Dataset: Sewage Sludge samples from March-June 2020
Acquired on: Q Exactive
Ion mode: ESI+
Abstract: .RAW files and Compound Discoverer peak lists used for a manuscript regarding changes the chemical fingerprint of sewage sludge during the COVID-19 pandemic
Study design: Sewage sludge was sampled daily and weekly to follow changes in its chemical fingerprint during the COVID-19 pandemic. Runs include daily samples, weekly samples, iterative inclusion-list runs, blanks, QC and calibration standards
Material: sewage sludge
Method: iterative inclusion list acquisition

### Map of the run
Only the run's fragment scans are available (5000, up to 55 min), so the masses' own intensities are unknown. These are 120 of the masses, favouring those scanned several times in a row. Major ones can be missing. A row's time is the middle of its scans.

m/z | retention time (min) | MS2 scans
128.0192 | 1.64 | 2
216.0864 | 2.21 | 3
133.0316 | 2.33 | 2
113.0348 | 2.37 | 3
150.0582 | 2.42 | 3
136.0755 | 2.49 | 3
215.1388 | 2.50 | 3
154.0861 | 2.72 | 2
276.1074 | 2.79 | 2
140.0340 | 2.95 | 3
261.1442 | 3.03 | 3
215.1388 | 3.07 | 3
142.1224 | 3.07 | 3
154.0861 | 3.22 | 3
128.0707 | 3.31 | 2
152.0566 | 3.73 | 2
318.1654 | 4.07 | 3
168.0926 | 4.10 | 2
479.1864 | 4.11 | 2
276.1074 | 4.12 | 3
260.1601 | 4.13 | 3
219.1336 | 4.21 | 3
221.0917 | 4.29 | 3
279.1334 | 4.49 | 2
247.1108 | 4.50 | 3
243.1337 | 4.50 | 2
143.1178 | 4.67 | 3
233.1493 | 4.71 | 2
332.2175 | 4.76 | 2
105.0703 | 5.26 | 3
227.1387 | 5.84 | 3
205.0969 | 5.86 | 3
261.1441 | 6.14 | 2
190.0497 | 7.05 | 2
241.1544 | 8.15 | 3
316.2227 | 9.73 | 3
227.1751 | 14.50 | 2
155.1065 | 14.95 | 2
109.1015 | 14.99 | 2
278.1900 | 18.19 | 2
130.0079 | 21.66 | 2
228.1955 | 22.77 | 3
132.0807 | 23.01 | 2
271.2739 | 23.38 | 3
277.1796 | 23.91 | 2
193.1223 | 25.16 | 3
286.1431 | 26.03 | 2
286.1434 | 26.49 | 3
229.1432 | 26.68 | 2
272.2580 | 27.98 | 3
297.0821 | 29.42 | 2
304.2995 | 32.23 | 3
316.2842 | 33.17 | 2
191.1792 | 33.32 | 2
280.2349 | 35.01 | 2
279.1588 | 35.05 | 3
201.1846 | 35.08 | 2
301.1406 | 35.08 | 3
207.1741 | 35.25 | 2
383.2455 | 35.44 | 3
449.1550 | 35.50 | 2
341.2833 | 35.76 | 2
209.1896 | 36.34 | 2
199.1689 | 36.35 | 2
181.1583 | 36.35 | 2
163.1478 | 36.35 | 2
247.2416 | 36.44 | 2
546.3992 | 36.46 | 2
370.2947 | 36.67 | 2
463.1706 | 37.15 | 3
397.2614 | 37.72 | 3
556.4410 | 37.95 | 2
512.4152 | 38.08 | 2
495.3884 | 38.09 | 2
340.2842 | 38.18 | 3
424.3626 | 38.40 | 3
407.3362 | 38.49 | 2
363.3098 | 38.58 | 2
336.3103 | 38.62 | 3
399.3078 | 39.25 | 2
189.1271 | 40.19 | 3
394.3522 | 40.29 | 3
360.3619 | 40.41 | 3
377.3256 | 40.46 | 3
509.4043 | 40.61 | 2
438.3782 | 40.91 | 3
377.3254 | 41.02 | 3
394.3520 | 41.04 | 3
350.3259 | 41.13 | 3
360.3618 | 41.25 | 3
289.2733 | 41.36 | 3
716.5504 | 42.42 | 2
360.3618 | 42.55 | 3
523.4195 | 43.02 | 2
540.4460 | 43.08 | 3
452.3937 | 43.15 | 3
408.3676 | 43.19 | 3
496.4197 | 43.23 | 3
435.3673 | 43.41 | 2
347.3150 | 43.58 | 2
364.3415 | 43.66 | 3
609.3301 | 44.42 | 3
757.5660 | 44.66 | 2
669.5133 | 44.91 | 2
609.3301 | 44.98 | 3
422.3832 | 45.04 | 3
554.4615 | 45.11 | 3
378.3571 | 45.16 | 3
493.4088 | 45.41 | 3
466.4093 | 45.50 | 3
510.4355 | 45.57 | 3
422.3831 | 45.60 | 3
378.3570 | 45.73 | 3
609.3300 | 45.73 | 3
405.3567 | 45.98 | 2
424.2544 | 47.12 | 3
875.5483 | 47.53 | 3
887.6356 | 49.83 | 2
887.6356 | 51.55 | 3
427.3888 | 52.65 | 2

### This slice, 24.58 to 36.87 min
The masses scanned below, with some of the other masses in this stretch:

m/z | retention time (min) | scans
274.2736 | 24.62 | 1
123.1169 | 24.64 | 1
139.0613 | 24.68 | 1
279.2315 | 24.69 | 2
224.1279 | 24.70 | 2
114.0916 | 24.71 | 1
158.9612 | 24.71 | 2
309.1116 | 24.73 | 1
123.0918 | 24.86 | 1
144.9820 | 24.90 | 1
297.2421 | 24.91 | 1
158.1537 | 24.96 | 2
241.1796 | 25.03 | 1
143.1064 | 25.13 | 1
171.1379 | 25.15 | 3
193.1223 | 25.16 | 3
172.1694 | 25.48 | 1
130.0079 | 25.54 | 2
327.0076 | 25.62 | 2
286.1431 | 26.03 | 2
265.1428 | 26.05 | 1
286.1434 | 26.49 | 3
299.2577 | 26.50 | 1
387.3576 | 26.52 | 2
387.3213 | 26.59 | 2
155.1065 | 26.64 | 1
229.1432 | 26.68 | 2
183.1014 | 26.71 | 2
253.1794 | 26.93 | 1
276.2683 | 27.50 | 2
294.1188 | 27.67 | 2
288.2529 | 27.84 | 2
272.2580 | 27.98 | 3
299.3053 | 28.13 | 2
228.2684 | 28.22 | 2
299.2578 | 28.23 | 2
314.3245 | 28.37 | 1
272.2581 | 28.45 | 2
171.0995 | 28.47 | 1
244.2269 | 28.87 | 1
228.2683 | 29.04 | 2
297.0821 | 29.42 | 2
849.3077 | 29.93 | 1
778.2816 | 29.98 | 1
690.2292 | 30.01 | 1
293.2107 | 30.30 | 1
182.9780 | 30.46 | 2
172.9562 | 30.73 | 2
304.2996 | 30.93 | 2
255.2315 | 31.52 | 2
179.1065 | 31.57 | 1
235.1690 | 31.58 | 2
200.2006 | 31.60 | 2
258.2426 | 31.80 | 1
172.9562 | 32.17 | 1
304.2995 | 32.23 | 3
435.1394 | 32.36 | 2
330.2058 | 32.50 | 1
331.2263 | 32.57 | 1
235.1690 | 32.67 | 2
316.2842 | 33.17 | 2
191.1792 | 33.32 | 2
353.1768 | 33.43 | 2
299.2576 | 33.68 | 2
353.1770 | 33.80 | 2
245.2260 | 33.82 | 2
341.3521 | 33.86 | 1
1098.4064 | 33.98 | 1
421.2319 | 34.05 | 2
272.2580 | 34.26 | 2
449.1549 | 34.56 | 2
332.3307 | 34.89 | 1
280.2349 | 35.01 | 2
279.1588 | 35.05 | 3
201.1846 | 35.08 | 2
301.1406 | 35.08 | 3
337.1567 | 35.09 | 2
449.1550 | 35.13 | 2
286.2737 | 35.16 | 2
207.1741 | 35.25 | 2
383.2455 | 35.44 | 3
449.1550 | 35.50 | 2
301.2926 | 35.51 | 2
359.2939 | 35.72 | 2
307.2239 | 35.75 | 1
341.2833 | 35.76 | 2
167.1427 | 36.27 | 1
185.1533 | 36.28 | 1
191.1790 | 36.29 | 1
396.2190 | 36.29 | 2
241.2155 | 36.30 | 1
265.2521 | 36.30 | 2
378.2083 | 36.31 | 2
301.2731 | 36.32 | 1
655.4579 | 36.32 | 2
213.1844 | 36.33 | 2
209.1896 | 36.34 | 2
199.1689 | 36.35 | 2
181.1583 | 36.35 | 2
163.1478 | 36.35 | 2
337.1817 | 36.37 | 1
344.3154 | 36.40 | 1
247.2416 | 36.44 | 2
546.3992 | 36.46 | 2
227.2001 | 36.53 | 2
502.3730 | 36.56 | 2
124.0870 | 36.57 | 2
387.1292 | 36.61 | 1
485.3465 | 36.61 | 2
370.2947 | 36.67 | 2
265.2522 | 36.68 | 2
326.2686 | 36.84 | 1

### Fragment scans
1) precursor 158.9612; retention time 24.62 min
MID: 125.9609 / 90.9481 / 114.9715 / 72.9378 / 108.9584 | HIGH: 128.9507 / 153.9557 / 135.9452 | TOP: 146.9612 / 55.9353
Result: Likely inorganic or metal-containing ion.

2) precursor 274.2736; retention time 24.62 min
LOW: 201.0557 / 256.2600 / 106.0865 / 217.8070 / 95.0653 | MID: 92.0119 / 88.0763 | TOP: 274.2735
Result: Tentative composition C16H36NO2+.

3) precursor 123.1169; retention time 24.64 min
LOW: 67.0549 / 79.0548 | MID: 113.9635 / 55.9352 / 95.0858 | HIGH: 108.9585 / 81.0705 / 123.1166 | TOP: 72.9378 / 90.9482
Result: Tentative composition C9H15+. This spectrum alone may not be enough to confirm it.

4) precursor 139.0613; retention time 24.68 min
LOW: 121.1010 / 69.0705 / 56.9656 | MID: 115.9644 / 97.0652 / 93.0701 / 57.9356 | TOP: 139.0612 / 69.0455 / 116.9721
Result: Fragments with one fitting formula: 97.0652 C6H9O+, 93.0701 C7H9+, 69.0705 C5H9+.

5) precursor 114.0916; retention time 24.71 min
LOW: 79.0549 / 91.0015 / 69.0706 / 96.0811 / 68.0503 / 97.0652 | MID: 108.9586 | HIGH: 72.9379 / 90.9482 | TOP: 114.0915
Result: Tentative composition C6H12NO+. Some main peaks are unassigned, so the spectrum may be mixed.

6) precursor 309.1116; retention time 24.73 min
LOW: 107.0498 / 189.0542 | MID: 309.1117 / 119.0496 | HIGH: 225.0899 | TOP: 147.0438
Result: Best structure, with high confidence: Bisdemethoxycurcumin, O=C(C=Cc1ccc(O)cc1)CC(=O)C=Cc1ccc(O)cc1 (C19H16O4, [M+H]+).
Structure candidates for C19H16O4 [M+H]+, most likely first:
- Bisdemethoxycurcumin, O=C(C=Cc1ccc(O)cc1)CC(=O)C=Cc1ccc(O)cc1 0.91
- not listed 0.09
Peaks:
- 107.0498 C7H7O+
- 119.0496 C8H7O+ (loss of C11H10O3)
- 147.0438 C9H7O2+ coumaroyl acylium
- 189.0542 C11H9O3+ (loss of C8H8O)
- 309.1117 C19H17O4+ (precursor)

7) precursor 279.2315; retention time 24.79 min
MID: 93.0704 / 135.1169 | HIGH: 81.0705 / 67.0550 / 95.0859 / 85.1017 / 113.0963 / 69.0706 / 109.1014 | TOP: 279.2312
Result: The ion is C18H31O2+.
Peaks:
- 67.0550 C5H7+
- 69.0706 C5H9+
- 81.0705 C6H9+ (loss of C12H22O2)
- 85.1017 C6H13+ (loss of C12H18O2)
- 93.0704 C7H9+ (loss of C11H22O2)
- 95.0859 C7H11+ (loss of C11H20O2)
- 109.1014 C8H13+ (loss of C10H18O2)
- 113.0963 C7H13O+ (loss of C11H18O)
- 135.1169 C10H15+ (loss of C8H16O2)
- 279.2312 C18H31O2+ (precursor)

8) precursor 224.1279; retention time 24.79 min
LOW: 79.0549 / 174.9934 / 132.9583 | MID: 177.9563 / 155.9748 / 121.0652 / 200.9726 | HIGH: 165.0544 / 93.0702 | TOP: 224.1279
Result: Tentative composition C12H18NO3+.
Peaks:
- 79.0549 C6H7+ (loss of C6H11NO3)
- 93.0702 C7H9+ (loss of C5H9NO3)
- 121.0652 C8H9O+ (loss of C4H9NO2)
- 165.0544 C9H9O3+ (loss of C3H9N)
- 224.1279 C12H18NO3+ (precursor)

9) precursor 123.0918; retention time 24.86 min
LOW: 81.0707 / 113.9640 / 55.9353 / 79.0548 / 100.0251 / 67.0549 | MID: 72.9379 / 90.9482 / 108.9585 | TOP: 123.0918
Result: Tentative composition C7H11N2+. This spectrum alone may not be enough to confirm it.

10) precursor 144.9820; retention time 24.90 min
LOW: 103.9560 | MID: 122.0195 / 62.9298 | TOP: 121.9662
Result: Likely inorganic or metal-containing ion.

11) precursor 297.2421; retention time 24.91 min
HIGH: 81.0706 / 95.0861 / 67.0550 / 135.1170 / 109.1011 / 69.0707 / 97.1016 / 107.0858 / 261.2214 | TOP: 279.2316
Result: The ion is C18H33O3+.
Peaks:
- 67.0550 C5H7+
- 69.0707 C5H9+
- 81.0706 C6H9+
- 95.0861 C7H11+
- 97.1016 C7H13+
- 107.0858 C8H11+ (loss of C10H22O3)
- 109.1011 C8H13+ (loss of C10H20O3)
- 135.1170 C10H15+ (loss of C8H18O3)
- 261.2214 C18H29O+ (loss of 2 H2O)

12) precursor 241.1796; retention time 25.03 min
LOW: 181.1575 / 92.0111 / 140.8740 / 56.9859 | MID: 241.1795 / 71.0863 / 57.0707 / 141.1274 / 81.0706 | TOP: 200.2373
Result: Fragments with one fitting formula: 141.1274 C9H17O+, 81.0706 C6H9+.

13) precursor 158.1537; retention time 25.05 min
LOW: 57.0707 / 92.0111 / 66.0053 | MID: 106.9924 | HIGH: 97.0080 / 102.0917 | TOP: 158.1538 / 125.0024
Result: Likely formula C9H19NO ([M+H]+, ion C9H20NO+).

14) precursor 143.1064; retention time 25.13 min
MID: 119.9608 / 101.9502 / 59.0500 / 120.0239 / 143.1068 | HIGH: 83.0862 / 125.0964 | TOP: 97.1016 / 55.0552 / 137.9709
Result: Tentatively gamma-Octanolactone, CCCCC1CCC(=O)O1 (C8H14O2, [M+H]+). Class: Lactones.
Structure candidates for C8H14O2 [M+H]+, most likely first:
- gamma-Octanolactone, CCCCC1CCC(=O)O1 0.50
- CCCC1CCCC(=O)O1 0.17
- not listed 0.33
Peaks:
- 55.0552 C4H7+ (loss of C4H8O2)
- 59.0500 C3H7O+ (loss of C5H8O)
- 83.0862 C6H11+ (loss of C2H4O2)
- 97.1016 C7H13+ (loss of CH2O2)
- 125.0964 C8H13O+ (loss of H2O)
- 143.1068 C8H15O2+ (precursor)

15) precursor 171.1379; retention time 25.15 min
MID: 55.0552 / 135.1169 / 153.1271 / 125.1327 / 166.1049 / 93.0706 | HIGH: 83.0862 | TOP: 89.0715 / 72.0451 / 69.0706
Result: Likely formula C10H18O2 ([M+H]+, ion C10H19O2+).
Structure candidates for C10H18O2 [M+H]+, most likely first:
- 3-hexenyl butyrate, CCC=CCCOC(=O)CCC 0.24
- delta-Decalactone, CCCCCC1CCCC(=O)O1 0.10
- Citronellic acid, CC(C)=CCCC(C)CC(=O)O 0.06
- 3Z-Hexenyl isobutyrate, CCC=CCCOC(=O)C(C)C 0.04
- not listed 0.56
Peaks:
- 55.0552 C4H7+ (loss of C6H12O2)
- 69.0706 C5H9+ (loss of C5H10O2)
- 83.0862 C6H11+ (loss of C4H8O2)
- 93.0706 C7H9+
- 125.1327 C9H17+ (loss of CH2O2)
- 135.1169 C10H15+ (loss of 2 H2O)
- 153.1271 C10H17O+ (loss of H2O)

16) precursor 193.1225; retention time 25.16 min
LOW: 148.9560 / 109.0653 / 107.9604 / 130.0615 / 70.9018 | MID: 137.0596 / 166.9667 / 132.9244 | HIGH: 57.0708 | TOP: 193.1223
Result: Likely formula C12H16O2 ([M+H]+, ion C12H17O2+).
Peaks:
- 57.0708 C4H9+ (loss of C8H8O2)
- 109.0653 C7H9O+ (loss of C5H8O)
- 137.0596 C8H9O2+ (loss of C4H8)
- 193.1223 C12H17O2+ (precursor)

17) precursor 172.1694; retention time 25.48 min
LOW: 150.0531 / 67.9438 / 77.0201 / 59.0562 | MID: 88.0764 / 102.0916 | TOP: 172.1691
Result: Likely formula C10H21NO ([M+H]+, ion C10H22NO+).
Structure candidates for C10H21NO [M+H]+, most likely first:
- Decanamide, CCCCCCCCCC(N)=O 0.16
- not listed 0.84
Peaks:
- 88.0764 C4H10NO+ (loss of C6H12)
- 102.0916 C5H12NO+ (loss of C5H10)
- 172.1691 C10H22NO+ (precursor)

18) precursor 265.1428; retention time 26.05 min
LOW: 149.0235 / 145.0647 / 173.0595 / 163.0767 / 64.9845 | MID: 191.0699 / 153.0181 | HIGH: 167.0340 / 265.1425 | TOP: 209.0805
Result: Likely formula C15H20O4 ([M+H]+, ion C15H21O4+).
Structure candidates for C15H20O4 [M+H]+, most likely first:
- CC(C)=CCc1c(O)cc(O)c(C(=O)C(C)C)c1O 0.34
- CC(C)=CCC1=C(O)C(=O)C(C(=O)CC(C)C)=C1O 0.07
- not listed 0.59
Peaks:
- 145.0647 C10H9O+ (loss of C5H12O3)
- 149.0235 C8H5O3+ (loss of C7H16O)
- 153.0181 C7H5O4+ (loss of C8H16)
- 163.0767 C10H11O2+ (loss of C5H10O2)
- 167.0340 C8H7O4+ (loss of C7H14)
- 191.0699 C11H11O3+ (loss of C4H10O)
- 209.0805 C11H13O4+ (loss of C4H8)
- 265.1425 C15H21O4+ (precursor)

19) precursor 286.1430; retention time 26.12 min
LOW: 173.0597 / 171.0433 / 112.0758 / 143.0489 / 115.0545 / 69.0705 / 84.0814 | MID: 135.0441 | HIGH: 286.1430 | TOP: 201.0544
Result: C17H19NO3, seen as [M+H]+. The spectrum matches Piperine, C(C=CC(=O)N1CCCCC1)=Cc1ccc2c(c1)OCO2 (MSI level 2).
Peaks:
- 69.0705 C5H9+
- 84.0814 C5H10N+ tetrahydropyridinium (piperidine type)
- 112.0758 C6H10NO+ (loss of C11H10O2)
- 115.0545 C9H7+ (loss of C8H13NO3)
- 135.0441 C8H7O2+ (loss of C9H13NO)
- 143.0489 C10H7O+ (loss of C7H13NO2)
- 173.0597 C11H9O2+ (loss of C6H11NO)
- 201.0544 C12H9O3+ (loss of C5H11N)
- 286.1430 C17H20NO3+ (precursor)

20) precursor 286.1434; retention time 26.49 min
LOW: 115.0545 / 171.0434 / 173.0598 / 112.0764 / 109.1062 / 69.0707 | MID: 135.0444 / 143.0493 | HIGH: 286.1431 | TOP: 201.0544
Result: Level 2: Piperine | C17H19NO3 | [M+H]+ | O=C(C=CC=Cc1ccc2c(c1)OCO2)N1CCCCC1.
Peaks:
- 69.0707 C5H9+
- 112.0764 C6H10NO+ (loss of C11H10O2)
- 115.0545 C9H7+ (loss of C8H13NO3)
- 135.0444 C8H7O2+ (loss of C9H13NO)
- 143.0493 C10H7O+ (loss of C7H13NO2)
- 173.0598 C11H9O2+ (loss of C6H11NO)
- 201.0544 C12H9O3+ (loss of C5H11N)
- 286.1431 C17H20NO3+ (precursor)

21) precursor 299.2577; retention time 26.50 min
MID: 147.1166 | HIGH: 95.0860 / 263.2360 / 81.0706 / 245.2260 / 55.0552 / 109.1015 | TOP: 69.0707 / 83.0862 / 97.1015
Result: The ion is C18H35O3+.
Peaks:
- 55.0552 C4H7+
- 69.0707 C5H9+
- 81.0706 C6H9+
- 83.0862 C6H11+
- 95.0860 C7H11+
- 97.1015 C7H13+
- 109.1015 C8H13+ (loss of C10H22O3)
- 147.1166 C11H15+

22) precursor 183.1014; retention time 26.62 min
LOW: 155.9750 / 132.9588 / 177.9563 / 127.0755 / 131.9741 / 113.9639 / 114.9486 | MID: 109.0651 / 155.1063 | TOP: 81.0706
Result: The ion is C10H15O3+.
Peaks:
- 81.0706 C6H9+ (loss of C4H6O3)
- 109.0651 C7H9O+ (loss of C3H6O2)
- 127.0755 C7H11O2+ (loss of C3H4O)
- 155.1063 C9H15O2+ (loss of CO)

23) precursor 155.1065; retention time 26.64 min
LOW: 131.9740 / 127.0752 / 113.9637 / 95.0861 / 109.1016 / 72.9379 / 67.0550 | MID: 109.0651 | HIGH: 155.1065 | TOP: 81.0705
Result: The ion is C9H15O2+.
Peaks:
- 81.0705 C6H9+ (loss of C3H6O2)
- 95.0861 C7H11+ (loss of C2H4O2)
- 109.0651 C7H9O+ (loss of C2H6O)
- 109.1016 C8H13+ (loss of CH2O2)
- 127.0752 C7H11O2+ (loss of C2H4)
- 155.1065 C9H15O2+ (precursor)

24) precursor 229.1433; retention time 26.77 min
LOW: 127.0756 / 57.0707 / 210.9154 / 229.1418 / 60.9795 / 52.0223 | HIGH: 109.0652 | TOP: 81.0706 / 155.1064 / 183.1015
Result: Likely formula C12H20O4 ([M+H]+, ion C12H21O4+).
Structure candidates for C12H20O4 [M+H]+, most likely first:
- diethyl cyclohexane-1,4-dicarboxylate, CCOC(=O)C1CCC(C(=O)OCC)CC1 0.07
- Diethyl hexahydrophthalate, CCOC(=O)C1CCCCC1C(=O)OCC 0.06
- diethyl cyclohexane-1,3-dicarboxylate, CCOC(=O)C1CCCC(C(=O)OCC)C1 0.05
- not listed 0.82
Peaks:
- 57.0707 C4H9+ (loss of C8H12O4)
- 81.0706 C6H9+ (loss of C6H12O4)
- 109.0652 C7H9O+ (loss of C5H12O3)
- 127.0756 C7H11O2+ (loss of C5H10O2)
- 155.1064 C9H15O2+ (loss of C3H6O2)
- 183.1015 C10H15O3+ (loss of C2H6O)
- 229.1418 C12H21O4+ (precursor)

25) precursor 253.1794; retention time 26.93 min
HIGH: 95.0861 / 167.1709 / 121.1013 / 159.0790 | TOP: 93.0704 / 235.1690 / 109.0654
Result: The ion is C15H25O3+.
Structure candidates for C15H24O3 [M+H]+, most likely first:
- CC(=CCCC1(C)C2CCC(C2)C1(C)O)C(=O)O 0.10
- 3(4->5)-Abeo-4,11:4,12-diepoxy-3-eudesmanol, CC12COC(C)(O1)C13CC2CCC1(C)CCC3O 0.03
- not listed 0.87
Peaks:
- 93.0704 C7H9+ (loss of C8H16O3)
- 95.0861 C7H11+ (loss of C8H14O3)
- 109.0654 C7H9O+ (loss of C8H16O2)
- 121.1013 C9H13+ (loss of C6H12O3)
- 235.1690 C15H23O2+ (loss of H2O)

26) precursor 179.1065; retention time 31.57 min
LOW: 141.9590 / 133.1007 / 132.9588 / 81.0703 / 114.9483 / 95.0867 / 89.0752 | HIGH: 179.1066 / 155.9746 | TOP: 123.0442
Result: The ion is C11H15O2+. This scan alone may not settle the call.
Peaks:
- 81.0703 C6H9+ (loss of C5H6O2)
- 95.0867 C7H11+ (loss of C4H4O2)
- 123.0442 C7H7O2+ (loss of C4H8)
- 133.1007 C10H13+ (loss of CH2O2)
- 179.1066 C11H15O2+ (precursor)

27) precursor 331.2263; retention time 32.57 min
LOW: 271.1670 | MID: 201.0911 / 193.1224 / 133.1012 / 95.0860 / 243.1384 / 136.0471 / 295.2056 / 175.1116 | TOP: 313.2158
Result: The ion is C21H31O3+.
Peaks:
- 95.0860 C7H11+
- 133.1012 C10H13+ (loss of C11H18O3)
- 175.1116 C12H15O+ (loss of C9H16O2)
- 193.1224 C12H17O2+ (loss of C9H14O)
- 201.0911 C13H13O2+ (loss of C8H18O)
- 243.1384 C16H19O2+ (loss of C5H12O)
- 295.2056 C21H27O+ (loss of 2 H2O)

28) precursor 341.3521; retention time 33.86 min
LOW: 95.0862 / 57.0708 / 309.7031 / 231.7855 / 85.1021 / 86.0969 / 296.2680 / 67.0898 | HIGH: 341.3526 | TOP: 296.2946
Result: The ion is C21H45N2O+.

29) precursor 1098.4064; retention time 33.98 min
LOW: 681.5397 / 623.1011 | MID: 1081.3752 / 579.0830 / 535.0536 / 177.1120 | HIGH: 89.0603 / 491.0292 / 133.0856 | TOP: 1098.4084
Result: Fragments with one fitting formula: 89.0603 C4H9O2+. Possible markers: 89.0603 (polyethylene glycol unit).

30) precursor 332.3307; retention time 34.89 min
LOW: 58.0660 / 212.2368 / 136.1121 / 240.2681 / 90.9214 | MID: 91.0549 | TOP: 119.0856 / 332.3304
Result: Tentative composition C23H42N+.
Structure candidates for C23H42N [M]+, most likely first:
- dodecyl-[(4-ethylphenyl)methyl]-dimethylazanium, CCCCCCCCCCCC[N+](C)(C)Cc1ccc(CC)cc1 0.27
- Benzyl-dimethyl-tetradecylammonium, CCCCCCCCCCCCCC[N+](C)(C)Cc1ccccc1 0.08
- dodecyl-dimethyl-(1-phenylpropan-2-yl)azanium, CCCCCCCCCCCC[N+](C)(C)C(C)Cc1ccccc1 0.06
- not listed 0.59
Peaks:
- 58.0660 C3H8N+
- 91.0549 C7H7+
- 119.0856 C9H11+
- 136.1121 C9H14N+ (loss of C14H28)
- 332.3304 C23H42N+ (precursor)

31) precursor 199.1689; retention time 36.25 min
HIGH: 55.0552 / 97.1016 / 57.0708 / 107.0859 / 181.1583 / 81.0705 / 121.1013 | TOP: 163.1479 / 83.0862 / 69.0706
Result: The ion is C12H23O2+.
Peaks:
- 55.0552 C4H7+ (loss of C8H16O2)
- 57.0708 C4H9+ (loss of C8H14O2)
- 69.0706 C5H9+ (loss of C7H14O2)
- 81.0705 C6H9+ (loss of C6H14O2)
- 83.0862 C6H11+ (loss of C6H12O2)
- 97.1016 C7H13+ (loss of C5H10O2)
- 107.0859 C8H11+
- 121.1013 C9H13+
- 163.1479 C12H19+ (loss of 2 H2O)
- 181.1583 C12H21O+ (loss of H2O)

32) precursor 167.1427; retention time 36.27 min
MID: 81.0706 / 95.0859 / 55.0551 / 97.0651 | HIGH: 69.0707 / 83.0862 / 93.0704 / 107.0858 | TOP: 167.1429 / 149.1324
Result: The ion is C11H19O+.
Peaks:
- 55.0551 C4H7+ (loss of C7H12O)
- 69.0707 C5H9+ (loss of C6H10O)
- 81.0706 C6H9+ (loss of C5H10O)
- 83.0862 C6H11+ (loss of C5H8O)
- 93.0704 C7H9+ (loss of C4H10O)
- 95.0859 C7H11+ (loss of C4H8O)
- 97.0651 C6H9O+ (loss of C5H10)
- 107.0858 C8H11+ (loss of C3H8O)
- 149.1324 C11H17+ (loss of H2O)
- 167.1429 C11H19O+ (precursor)

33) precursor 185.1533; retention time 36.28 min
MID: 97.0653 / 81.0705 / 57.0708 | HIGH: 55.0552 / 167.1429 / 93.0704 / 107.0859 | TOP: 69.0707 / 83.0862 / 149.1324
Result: [M+H]+ of C11H20O2; probably delta-Undecalactone, CCCCCCC1CCCC(=O)O1 or a near isomer.
Structure candidates, most likely first:
- delta-Undecalactone, CCCCCCC1CCCC(=O)O1 as [M+H]+ 0.31
- 11-hydroxyundecanoic acid, O=C(O)CCCCCCCCCCO as [M+H-H2O]+ 0.06
- CCCCCCC1(C)CCC(=O)O1 as [M+H]+ 0.04
- not listed 0.59
Peaks:
- 55.0552 C4H7+ (loss of C7H14O2)
- 57.0708 C4H9+ (loss of C7H12O2)
- 69.0707 C5H9+ (loss of C6H12O2)
- 81.0705 C6H9+ (loss of C5H12O2)
- 83.0862 C6H11+ (loss of C5H10O2)
- 93.0704 C7H9+
- 97.0653 C6H9O+ (loss of C5H12O)
- 107.0859 C8H11+
- 149.1324 C11H17+ (loss of 2 H2O)
- 167.1429 C11H19O+ (loss of H2O)

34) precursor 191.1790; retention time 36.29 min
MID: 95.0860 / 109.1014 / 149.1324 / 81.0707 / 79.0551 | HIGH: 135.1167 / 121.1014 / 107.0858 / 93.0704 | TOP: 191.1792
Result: The ion is C14H23+.
Peaks:
- 79.0551 C6H7+ (loss of C8H16)
- 81.0707 C6H9+ (loss of C8H14)
- 93.0704 C7H9+ (loss of C7H14)
- 95.0860 C7H11+ (loss of C7H12)
- 107.0858 C8H11+ (loss of C6H12)
- 109.1014 C8H13+ (loss of C6H10)
- 121.1014 C9H13+ (loss of C5H10)
- 135.1167 C10H15+ (loss of C4H8)
- 149.1324 C11H17+ (loss of C3H6)
- 191.1792 C14H23+ (precursor)

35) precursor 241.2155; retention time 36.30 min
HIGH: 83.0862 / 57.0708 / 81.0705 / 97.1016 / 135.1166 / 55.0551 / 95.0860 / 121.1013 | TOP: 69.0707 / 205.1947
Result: The ion is C15H29O2+.
Peaks:
- 55.0551 C4H7+ (loss of C11H22O2)
- 57.0708 C4H9+ (loss of C11H20O2)
- 69.0707 C5H9+ (loss of C10H20O2)
- 81.0705 C6H9+ (loss of C9H20O2)
- 83.0862 C6H11+ (loss of C9H18O2)
- 95.0860 C7H11+ (loss of C8H18O2)
- 97.1016 C7H13+ (loss of C8H16O2)
- 121.1013 C9H13+
- 205.1947 C15H25+ (loss of 2 H2O)

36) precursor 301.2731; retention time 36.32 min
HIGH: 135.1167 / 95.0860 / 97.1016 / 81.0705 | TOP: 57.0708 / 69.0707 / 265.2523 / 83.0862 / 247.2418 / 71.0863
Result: Likely formula C18H36O3 ([M+H]+, ion C18H37O3+).
Structure candidates for C18H36O3 [M+H]+, most likely first:
- 18-hydroxyoctadecanoic acid, O=C(O)CCCCCCCCCCCCCCCCCO 0.14
- 10(S)-Hydroxyoctadecanoic acid, CCCCCCCCC(O)CCCCCCCCC(=O)O 0.07
- not listed 0.79
Peaks:
- 57.0708 C4H9+
- 69.0707 C5H9+
- 71.0863 C5H11+
- 81.0705 C6H9+
- 83.0862 C6H11+
- 95.0860 C7H11+
- 97.1016 C7H13+
- 135.1167 C10H15+
- 247.2418 C18H31+ (loss of 3 H2O)

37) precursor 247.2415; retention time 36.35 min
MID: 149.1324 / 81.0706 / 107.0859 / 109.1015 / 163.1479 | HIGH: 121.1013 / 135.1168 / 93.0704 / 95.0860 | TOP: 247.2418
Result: The ion is C18H31+.
Peaks:
- 81.0706 C6H9+ (loss of C12H22)
- 93.0704 C7H9+ (loss of C11H22)
- 95.0860 C7H11+ (loss of C11H20)
- 107.0859 C8H11+ (loss of C10H20)
- 109.1015 C8H13+ (loss of C10H18)
- 121.1013 C9H13+ (loss of C9H18)
- 135.1168 C10H15+ (loss of C8H16)
- 149.1324 C11H17+ (loss of C7H14)
- 163.1479 C12H19+ (loss of C6H12)
- 247.2418 C18H31+ (precursor)

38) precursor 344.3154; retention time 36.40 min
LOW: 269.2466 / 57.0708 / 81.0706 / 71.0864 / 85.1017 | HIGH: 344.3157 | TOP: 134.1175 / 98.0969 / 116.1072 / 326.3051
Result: Likely formula C20H41NO3 ([M+H]+, ion C20H42NO3+).
Structure candidates for C20H41NO3 [M+H]+, most likely first:
- N,N-bis(2-hydroxypropyl)tetradecanamide, CCCCCCCCCCCCCC(=O)N(CC(C)O)CC(C)O 0.48
- not listed 0.52
Peaks:
- 57.0708 C4H9+
- 71.0864 C5H11+
- 81.0706 C6H9+
- 98.0969 C6H12N+
- 116.1072 C6H14NO+
- 134.1175 C6H16NO2+
- 344.3157 C20H42NO3+ (precursor)

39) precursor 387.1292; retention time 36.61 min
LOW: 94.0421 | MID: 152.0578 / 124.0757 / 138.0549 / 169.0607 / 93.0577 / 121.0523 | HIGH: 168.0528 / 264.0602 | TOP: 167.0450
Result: Likely formula C18H18N4O6 ([M+H]+, ion C18H19N4O6+).
Structure candidates for C18H18N4O6 [M+H]+, most likely first:
- COc1cc([N+](=O)[O-])ccc1N=NC(C(C)=O)C(=O)Nc1ccccc1OC 0.49
- COc1ccc(N=NC(C(C)=O)C(=O)Nc2ccccc2OC)c([N+](=O)[O-])c1 0.18
- not listed 0.33
Peaks:
- 93.0577 C6H7N+•
- 121.0523 C7H7NO+•
- 124.0757 C7H10NO+
- 138.0549 C7H8NO2+
- 152.0578 C7H8N2O2+•
- 167.0450 C7H7N2O3+
- 168.0528 C7H8N2O3+•
- 169.0607 C7H9N2O3+

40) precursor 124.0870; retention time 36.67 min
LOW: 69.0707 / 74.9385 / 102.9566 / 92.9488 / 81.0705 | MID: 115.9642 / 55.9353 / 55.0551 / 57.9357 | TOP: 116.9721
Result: Likely inorganic or metal-containing ion.

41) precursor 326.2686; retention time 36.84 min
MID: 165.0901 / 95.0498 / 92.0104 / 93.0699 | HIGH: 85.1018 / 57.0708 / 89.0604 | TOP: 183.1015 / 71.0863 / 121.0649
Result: Likely formula C19H32O3 ([M+NH4]+, ion C19H36NO3+).
Structure candidates for C19H32O3 [M+NH4]+, most likely first:
- 2-[2-[4-(2-methyloctan-2-yl)phenoxy]ethoxy]ethanol, CCCCCCC(C)(C)c1ccc(OCCOCCO)cc1 0.13
- 2-[2-[4-(3,6-dimethylheptan-3-yl)phenoxy]ethoxy]ethanol, CCC(C)(CCC(C)C)c1ccc(OCCOCCO)cc1 0.05
- 2-[2-(4-nonan-2-ylphenoxy)ethoxy]ethanol, CCCCCCCC(C)c1ccc(OCCOCCO)cc1 0.04
- not listed 0.78
Peaks:
- 57.0708 C4H9+
- 71.0863 C5H11+
- 85.1018 C6H13+
- 93.0699 C7H9+
- 95.0498 C6H7O+
- 121.0649 C8H9O+
- 183.1015 C10H15O3+ (loss of C9H21N)

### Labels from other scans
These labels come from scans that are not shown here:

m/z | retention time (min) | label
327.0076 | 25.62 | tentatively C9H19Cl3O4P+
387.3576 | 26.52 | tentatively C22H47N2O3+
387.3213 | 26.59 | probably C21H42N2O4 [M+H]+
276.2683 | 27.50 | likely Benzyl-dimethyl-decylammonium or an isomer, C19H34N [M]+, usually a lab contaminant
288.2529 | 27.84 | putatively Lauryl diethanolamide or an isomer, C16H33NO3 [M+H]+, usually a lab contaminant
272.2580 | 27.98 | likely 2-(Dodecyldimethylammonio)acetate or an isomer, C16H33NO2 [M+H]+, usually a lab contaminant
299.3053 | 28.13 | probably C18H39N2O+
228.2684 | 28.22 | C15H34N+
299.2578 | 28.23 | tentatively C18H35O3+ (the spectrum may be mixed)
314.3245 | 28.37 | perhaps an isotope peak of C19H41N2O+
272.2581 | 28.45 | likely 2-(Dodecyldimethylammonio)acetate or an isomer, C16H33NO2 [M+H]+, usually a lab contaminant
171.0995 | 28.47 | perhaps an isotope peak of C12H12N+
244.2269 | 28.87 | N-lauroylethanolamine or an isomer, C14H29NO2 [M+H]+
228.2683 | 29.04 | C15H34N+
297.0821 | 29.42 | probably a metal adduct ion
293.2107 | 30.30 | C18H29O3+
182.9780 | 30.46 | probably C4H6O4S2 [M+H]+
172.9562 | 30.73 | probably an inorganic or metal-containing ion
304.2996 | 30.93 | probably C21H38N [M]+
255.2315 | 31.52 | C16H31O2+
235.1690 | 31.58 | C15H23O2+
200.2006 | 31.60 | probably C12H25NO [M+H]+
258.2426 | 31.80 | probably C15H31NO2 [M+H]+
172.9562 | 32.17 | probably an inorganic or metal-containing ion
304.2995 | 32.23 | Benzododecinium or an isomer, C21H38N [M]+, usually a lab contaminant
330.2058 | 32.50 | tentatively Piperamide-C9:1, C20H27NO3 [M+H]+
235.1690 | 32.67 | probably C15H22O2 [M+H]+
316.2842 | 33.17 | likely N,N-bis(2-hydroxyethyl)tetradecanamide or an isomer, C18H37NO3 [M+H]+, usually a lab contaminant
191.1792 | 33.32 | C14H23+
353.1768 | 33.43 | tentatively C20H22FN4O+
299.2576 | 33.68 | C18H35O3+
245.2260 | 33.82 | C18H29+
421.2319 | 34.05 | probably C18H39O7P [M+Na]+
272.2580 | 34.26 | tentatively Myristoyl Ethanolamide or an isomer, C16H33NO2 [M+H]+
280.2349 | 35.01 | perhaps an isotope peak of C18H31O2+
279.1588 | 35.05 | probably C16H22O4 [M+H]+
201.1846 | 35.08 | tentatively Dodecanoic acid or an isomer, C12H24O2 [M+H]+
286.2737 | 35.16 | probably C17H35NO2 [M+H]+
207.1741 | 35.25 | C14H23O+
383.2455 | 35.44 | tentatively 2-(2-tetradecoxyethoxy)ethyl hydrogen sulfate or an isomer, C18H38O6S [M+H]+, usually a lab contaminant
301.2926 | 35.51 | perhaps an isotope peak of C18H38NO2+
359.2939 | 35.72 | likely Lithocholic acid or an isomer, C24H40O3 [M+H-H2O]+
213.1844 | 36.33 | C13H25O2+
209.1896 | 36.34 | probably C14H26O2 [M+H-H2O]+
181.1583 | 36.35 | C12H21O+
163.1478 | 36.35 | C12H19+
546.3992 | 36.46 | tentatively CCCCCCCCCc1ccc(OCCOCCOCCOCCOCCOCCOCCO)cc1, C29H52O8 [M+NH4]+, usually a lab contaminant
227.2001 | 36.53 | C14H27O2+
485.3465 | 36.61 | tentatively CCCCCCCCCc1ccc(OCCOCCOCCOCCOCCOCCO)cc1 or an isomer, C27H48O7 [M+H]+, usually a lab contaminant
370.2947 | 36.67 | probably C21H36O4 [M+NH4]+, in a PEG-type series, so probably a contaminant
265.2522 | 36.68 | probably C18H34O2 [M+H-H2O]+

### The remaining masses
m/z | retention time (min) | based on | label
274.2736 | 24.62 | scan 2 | tentatively C16H36NO2+
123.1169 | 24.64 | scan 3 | tentatively C9H15+
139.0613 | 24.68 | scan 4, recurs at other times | unassigned (perhaps background, or a peak's tail)
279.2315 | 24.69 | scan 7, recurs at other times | C18H31O2+ (perhaps background, or a peak's tail)
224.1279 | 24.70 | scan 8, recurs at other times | tentatively C12H18NO3+ (perhaps background, or a peak's tail)
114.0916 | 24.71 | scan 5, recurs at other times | tentatively C6H12NO+ (the spectrum may be mixed) (perhaps background, or a peak's tail)
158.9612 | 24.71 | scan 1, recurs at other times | probably an inorganic or metal-containing ion (perhaps background, or a peak's tail)
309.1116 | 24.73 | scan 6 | Bisdemethoxycurcumin, C19H16O4 [M+H]+
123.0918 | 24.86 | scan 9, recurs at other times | tentatively C7H11N2+ (perhaps background, or a peak's tail)
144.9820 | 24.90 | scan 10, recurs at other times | probably an inorganic or metal-containing ion (perhaps background, or a peak's tail)
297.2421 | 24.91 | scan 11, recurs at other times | C18H33O3+ (perhaps background, or a peak's tail)
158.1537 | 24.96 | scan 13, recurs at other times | probably C9H19NO [M+H]+ (perhaps background, or a peak's tail)
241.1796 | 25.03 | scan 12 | unassigned
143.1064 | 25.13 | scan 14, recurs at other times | tentatively gamma-Octanolactone, C8H14O2 [M+H]+ (perhaps background, or a peak's tail)
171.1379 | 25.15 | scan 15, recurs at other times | probably C10H18O2 [M+H]+ (perhaps background, or a peak's tail)
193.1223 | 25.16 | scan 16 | probably C12H16O2 [M+H]+
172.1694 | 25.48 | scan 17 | probably C10H21NO [M+H]+
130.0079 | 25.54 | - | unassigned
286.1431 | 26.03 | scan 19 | putatively Piperine, C17H19NO3 [M+H]+
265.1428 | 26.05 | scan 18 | probably C15H20O4 [M+H]+
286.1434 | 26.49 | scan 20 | putatively Piperine, C17H19NO3 [M+H]+
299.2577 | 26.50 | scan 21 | C18H35O3+
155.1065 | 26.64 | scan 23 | C9H15O2+
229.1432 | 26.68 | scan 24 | probably C12H20O4 [M+H]+
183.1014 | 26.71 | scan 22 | C10H15O3+
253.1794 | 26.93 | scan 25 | C15H25O3+
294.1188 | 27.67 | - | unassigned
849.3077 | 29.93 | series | probably an ethoxylated polymer, in a series 44.026 Da apart in neutral mass
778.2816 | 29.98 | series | probably an ethoxylated polymer, in a series 44.026 Da apart in neutral mass
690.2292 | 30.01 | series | probably an ethoxylated polymer, in a series 44.026 Da apart in neutral mass
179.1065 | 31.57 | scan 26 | probably C11H15O2+
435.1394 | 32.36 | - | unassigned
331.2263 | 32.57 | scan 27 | C21H31O3+
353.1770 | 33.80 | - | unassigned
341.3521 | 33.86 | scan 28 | probably C21H45N2O+
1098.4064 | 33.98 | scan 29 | unassigned
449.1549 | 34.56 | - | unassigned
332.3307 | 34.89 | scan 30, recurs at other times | tentatively C23H42N+ (perhaps background, or a peak's tail)
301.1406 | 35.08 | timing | probably [M+Na]+ of the molecule that gives 279.1588 (C16H22O4)
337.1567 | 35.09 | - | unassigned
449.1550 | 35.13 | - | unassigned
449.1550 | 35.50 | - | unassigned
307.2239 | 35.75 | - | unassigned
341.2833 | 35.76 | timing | probably [M+H-2H2O]+ of the molecule that gives 359.2939 (likely Lithocholic acid or an isomer)
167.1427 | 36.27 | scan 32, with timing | probably [M+H-H2O]+ of the molecule that gives 185.1533 (likely delta-Undecalactone or an isomer)
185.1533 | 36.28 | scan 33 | likely delta-Undecalactone or an isomer, C11H20O2 [M+H]+
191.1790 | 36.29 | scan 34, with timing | probably [M+H-2H2O]+ of the molecule that gives 209.1896 (C14H26O2)
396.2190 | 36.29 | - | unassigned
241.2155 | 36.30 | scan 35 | C15H29O2+
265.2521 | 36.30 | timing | probably [M+H-2H2O]+ of the molecule that gives 301.2731 (C18H36O3)
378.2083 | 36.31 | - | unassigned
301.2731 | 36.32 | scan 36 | probably C18H36O3 [M+H]+
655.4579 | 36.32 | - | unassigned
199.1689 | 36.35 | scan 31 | C12H23O2+
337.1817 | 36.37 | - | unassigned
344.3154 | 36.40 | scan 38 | probably C20H41NO3 [M+H]+
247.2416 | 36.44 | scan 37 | C18H31+
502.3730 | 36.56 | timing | probably [M+NH4]+ of the molecule that gives 485.3465 (tentatively CCCCCCCCCc1ccc(OCCOCCOCCOCCOCCOCCO)cc1 or an isomer), usually a lab contaminant
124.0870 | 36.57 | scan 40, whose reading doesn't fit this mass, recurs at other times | unassigned (perhaps background, or a peak's tail)
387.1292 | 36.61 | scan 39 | probably C18H18N4O6 [M+H]+
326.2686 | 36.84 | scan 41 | probably C19H32O3 [M+NH4]+, in a PEG-type series, so probably a contaminant

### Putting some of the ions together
- At 35.05 min, 2 masses probably come from one molecule, C16H22O4: 279.1588 [M+H]+ and 301.1406 [M+Na]+.
- At 35.72 min, 2 masses probably come from one molecule, likely Lithocholic acid or an isomer (C24H40O3): 359.2939 [M+H-H2O]+ and 341.2833 [M+H-2H2O]+.
- At 36.28 min, 2 masses probably come from one molecule, likely delta-Undecalactone or an isomer (C11H20O2): 185.1533 [M+H]+ and 167.1427 [M+H-H2O]+.
- At 36.32 min, 2 masses probably come from one molecule, C18H36O3: 301.2731 [M+H]+ and 265.2521 [M+H-2H2O]+.
- At 36.34 min, 2 masses probably come from one molecule, C14H26O2: 209.1896 [M+H-H2O]+ and 191.1790 [M+H-2H2O]+.
- At 36.61 min, 2 masses probably come from one molecule, tentatively CCCCCCCCCc1ccc(OCCOCCOCCOCCOCCOCCO)cc1 or an isomer (C27H48O7), usually a lab contaminant: 485.3465 [M+H]+ and 502.3730 [M+NH4]+.